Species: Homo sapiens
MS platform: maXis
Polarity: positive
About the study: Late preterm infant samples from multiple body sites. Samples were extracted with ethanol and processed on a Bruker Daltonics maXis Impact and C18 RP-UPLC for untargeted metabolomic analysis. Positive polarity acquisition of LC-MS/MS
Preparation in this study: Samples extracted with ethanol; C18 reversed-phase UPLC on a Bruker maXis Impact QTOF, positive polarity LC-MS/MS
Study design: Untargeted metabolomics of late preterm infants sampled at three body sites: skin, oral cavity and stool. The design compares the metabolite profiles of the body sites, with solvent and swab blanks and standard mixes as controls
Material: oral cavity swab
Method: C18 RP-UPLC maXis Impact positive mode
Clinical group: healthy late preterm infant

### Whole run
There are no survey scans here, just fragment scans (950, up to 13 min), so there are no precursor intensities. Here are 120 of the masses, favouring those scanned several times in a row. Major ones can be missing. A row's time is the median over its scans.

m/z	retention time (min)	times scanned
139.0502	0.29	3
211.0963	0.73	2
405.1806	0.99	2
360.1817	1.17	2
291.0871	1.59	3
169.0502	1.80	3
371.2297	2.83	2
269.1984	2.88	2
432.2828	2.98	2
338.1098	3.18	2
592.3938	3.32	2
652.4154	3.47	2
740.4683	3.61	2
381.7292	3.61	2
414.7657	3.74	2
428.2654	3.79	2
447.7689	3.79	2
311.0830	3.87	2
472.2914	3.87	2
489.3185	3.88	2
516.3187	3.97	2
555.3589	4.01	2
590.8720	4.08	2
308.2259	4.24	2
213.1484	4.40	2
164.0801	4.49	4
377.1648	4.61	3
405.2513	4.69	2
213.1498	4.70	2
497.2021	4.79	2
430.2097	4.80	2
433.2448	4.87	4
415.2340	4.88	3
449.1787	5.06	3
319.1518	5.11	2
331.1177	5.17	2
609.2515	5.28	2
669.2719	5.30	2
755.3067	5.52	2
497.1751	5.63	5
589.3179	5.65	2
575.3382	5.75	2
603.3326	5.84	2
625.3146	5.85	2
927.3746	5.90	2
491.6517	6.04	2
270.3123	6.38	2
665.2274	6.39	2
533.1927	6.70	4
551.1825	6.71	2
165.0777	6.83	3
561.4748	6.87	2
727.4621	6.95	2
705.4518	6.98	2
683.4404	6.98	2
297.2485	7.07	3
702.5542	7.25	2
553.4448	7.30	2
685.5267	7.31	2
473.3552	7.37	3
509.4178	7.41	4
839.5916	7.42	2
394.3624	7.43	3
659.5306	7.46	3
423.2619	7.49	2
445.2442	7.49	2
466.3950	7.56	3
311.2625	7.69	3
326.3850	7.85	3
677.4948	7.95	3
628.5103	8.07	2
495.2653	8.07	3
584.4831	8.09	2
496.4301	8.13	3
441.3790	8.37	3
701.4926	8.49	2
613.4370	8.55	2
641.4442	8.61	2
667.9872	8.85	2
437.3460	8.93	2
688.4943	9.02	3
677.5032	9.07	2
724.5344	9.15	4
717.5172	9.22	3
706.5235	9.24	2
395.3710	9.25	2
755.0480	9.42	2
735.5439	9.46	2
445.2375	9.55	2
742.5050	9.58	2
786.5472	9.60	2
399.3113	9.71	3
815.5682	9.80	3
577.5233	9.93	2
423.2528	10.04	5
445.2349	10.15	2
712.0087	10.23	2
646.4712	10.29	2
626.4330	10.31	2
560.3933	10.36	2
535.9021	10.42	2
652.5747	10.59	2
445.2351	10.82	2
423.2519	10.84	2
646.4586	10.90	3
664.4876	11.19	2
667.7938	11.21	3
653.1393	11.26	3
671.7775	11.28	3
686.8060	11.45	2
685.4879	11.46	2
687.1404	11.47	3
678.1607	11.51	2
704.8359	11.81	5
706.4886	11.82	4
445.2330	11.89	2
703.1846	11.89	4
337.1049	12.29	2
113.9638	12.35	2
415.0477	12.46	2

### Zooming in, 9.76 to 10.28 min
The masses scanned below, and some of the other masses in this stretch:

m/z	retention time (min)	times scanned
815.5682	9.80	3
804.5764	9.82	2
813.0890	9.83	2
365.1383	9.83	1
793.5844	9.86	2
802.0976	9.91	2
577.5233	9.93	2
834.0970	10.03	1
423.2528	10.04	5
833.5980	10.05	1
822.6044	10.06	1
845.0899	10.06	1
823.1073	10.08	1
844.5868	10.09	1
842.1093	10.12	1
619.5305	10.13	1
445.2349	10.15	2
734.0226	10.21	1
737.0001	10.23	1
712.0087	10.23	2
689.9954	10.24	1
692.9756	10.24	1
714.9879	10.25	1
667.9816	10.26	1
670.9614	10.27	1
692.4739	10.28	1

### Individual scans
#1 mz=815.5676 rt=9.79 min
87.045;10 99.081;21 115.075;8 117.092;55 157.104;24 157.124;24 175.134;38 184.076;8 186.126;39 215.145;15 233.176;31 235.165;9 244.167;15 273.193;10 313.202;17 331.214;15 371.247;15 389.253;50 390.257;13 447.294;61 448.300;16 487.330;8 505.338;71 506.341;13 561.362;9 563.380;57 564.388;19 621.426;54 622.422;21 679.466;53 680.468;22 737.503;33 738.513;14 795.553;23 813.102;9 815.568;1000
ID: Small ions: 157.124 C9H17O2+, 117.092 C6H13O2+, 87.045 C4H7O2+. No formula scored well. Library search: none.

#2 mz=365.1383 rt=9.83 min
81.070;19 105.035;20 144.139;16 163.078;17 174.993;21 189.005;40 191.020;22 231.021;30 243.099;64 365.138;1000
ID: Best ion formula, uncertain: C20H22NaO5+. A better scan would help confirm this.

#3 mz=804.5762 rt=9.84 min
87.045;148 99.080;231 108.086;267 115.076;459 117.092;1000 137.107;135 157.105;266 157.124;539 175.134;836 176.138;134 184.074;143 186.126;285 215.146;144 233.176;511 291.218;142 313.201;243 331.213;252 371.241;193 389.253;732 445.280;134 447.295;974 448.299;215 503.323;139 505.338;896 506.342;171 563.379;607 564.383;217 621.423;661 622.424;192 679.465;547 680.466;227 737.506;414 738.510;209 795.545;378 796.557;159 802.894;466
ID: Small ions: 157.124 C9H17O2+, 87.045 C4H7O2+. No formula scored well. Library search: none.

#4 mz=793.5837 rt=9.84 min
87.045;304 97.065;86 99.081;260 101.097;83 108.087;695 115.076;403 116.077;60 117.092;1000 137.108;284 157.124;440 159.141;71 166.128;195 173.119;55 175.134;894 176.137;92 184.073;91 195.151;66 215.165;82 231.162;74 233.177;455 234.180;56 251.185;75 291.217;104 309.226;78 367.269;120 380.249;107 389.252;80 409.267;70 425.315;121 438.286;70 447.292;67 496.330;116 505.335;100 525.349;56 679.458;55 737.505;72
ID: Small ions: 157.124 C9H17O2+, 137.108 C8H13N2+, 115.076 C6H11O2+, 87.045 C4H7O2+. No formula scored well. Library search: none.

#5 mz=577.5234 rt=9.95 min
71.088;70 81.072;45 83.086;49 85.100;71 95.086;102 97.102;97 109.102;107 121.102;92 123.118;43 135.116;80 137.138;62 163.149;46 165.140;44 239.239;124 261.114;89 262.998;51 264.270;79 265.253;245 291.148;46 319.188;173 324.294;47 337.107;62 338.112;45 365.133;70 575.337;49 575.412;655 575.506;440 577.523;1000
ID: Best ion formula, uncertain: C37H69O4+. A better scan would help confirm this.

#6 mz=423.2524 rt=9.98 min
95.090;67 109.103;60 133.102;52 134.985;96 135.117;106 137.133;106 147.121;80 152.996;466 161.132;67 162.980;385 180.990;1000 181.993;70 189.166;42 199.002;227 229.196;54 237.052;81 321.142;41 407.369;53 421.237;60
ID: [M+H]+ of C20H39O7P; best candidate, uncertain: dibutyl 2-dibutoxyphosphorylbutanedioate, CCCCOC(=O)CC(C(=O)OCCCC)P(=O)(OCCCC)OCCCC.
Candidates for C20H39O7P [M+H]+, with the chance of each: dibutyl 2-dibutoxyphosphorylbutanedioate, CCCCOC(=O)CC(C(=O)OCCCC)P(=O)(OCCCC)OCCCC: 61%; none of these: 39%
Peaks: m/z 237.052 C8H14O6P+ (C12H26O lost); m/z 229.196 C17H25+; m/z 199.002 C4H8O7P+; m/z 189.166 C14H21+; m/z 180.990 C4H6O6P+; m/z 162.980 C4H4O5P+; m/z 152.996 C3H6O5P+; m/z 137.133 C10H17+; m/z 135.117 C10H15+; m/z 134.985 C3H4O4P+; m/z 133.102 C10H13+; m/z 109.103 C8H13+

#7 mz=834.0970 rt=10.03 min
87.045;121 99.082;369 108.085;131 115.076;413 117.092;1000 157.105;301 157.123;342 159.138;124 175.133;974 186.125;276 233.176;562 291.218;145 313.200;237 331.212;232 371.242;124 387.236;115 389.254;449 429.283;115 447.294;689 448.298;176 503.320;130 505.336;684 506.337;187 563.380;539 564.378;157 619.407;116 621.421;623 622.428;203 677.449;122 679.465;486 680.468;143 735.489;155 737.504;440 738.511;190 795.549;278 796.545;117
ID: Small ions: 99.082 C6H11O+, 87.045 C4H7O2+. No formula scored well. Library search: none.

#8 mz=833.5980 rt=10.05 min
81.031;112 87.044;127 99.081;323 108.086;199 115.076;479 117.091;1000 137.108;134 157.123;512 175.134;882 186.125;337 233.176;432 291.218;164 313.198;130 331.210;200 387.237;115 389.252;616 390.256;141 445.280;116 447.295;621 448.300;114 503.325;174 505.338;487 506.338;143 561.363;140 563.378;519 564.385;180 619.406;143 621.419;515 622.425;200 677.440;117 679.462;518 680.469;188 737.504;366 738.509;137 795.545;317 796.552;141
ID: Small ions: 137.108 C8H13N2+, 99.081 C6H11O+, 87.044 C4H7O2+. No formula scored well. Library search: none.

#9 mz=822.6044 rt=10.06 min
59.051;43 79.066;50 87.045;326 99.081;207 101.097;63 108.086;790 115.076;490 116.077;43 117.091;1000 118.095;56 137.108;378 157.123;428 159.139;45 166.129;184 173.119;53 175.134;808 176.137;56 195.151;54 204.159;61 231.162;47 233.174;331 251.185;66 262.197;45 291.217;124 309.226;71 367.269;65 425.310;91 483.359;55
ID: Small ions: 137.108 C8H13N2+, 101.097 C6H13O+, 99.081 C6H11O+, 87.045 C4H7O2+. No formula scored well. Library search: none.

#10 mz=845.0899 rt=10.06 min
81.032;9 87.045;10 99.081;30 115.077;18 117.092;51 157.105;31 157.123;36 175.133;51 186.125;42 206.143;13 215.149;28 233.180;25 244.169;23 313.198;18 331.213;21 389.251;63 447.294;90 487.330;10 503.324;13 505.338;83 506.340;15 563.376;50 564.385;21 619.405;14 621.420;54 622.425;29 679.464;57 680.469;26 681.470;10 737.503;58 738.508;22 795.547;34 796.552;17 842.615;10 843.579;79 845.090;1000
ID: Small ions: 115.077 C6H11O2+, 87.045 C4H7O2+. No formula scored well. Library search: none.

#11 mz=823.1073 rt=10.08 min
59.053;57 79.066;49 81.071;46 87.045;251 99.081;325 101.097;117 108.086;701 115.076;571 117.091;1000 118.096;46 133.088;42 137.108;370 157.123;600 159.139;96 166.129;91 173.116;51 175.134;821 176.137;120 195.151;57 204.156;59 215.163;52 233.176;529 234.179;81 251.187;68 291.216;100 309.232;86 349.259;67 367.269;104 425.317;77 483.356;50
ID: Small ions: 137.108 C8H13N2+, 101.097 C6H13O+, 87.045 C4H7O2+. No formula scored well. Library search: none.

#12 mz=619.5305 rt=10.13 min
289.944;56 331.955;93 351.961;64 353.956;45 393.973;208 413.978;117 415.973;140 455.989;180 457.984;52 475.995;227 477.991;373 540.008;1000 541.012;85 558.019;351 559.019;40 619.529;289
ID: Best ion formula, uncertain: C39H71O5+. Much of the strong signal is not assigned to this ion.

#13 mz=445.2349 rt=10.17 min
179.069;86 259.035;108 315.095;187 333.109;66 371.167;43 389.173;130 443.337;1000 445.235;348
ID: Best ion formula, uncertain: C20H39NaO7P+.

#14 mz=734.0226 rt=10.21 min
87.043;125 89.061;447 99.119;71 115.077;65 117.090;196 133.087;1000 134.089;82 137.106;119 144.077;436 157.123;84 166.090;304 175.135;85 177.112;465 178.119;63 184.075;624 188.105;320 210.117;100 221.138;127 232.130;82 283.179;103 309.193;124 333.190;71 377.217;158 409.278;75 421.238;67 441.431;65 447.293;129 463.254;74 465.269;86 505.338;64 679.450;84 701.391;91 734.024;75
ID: Small ions: 115.077 C6H11O2+, 89.061 C4H9O2+. Often a marker: 89.061 (polyethylene glycol unit); isomers are possible. No formula scored well. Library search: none.

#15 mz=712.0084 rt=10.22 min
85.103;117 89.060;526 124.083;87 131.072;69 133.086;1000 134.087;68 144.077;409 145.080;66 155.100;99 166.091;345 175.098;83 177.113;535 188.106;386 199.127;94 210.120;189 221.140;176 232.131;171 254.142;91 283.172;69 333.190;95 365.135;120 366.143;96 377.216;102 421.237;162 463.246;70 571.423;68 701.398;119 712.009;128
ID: Small ions: 144.077 C5H10N3O2+, 89.060 C4H9O2+. Often a marker: 89.060 (polyethylene glycol unit); isomers are possible. No formula scored well. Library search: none.

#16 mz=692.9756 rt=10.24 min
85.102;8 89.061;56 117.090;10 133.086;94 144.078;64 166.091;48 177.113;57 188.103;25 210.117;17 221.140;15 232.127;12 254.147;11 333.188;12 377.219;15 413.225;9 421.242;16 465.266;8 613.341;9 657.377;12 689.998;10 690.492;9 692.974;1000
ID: Small ions: 89.061 C4H9O2+, 85.102 C6H13+. Often a marker: 89.061 (polyethylene glycol unit); isomers are possible. No formula scored well. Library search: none.

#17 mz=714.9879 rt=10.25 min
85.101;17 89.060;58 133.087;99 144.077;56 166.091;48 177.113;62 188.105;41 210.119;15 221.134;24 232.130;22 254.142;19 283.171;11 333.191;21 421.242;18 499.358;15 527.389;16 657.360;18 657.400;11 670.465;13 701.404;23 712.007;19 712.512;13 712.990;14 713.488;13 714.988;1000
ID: Small ions: 144.077 C5H10N3O2+, 89.060 C4H9O2+, 85.101 C6H13+. Often a marker: 89.060 (polyethylene glycol unit); isomers are possible. No formula scored well. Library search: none.

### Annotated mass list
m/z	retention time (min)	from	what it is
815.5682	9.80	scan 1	unlabelled
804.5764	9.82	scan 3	unlabelled
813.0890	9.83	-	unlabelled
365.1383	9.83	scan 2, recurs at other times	tentatively C20H22NaO5+ (perhaps background, or a peak's tail)
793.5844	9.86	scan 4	unlabelled
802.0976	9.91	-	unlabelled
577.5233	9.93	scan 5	tentatively C37H69O4+
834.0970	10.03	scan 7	unlabelled
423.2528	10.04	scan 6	tentatively dibutyl 2-dibutoxyphosphorylbutanedioate, C20H39O7P [M+H]+, usually a lab contaminant
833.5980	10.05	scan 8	unlabelled
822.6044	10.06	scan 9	unlabelled
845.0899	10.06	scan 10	unlabelled
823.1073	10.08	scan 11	unlabelled
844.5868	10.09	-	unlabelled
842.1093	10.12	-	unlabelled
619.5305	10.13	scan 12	tentatively C39H71O5+ (the spectrum may be mixed)
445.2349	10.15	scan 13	tentatively C20H39NaO7P+
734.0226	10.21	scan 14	unlabelled
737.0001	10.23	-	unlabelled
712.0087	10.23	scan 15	unlabelled
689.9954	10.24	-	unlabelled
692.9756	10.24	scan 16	unlabelled
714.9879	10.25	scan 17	unlabelled
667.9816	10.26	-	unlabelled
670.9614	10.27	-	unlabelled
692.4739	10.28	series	likely an ethoxylated polymer, in a series with steps of C2H4O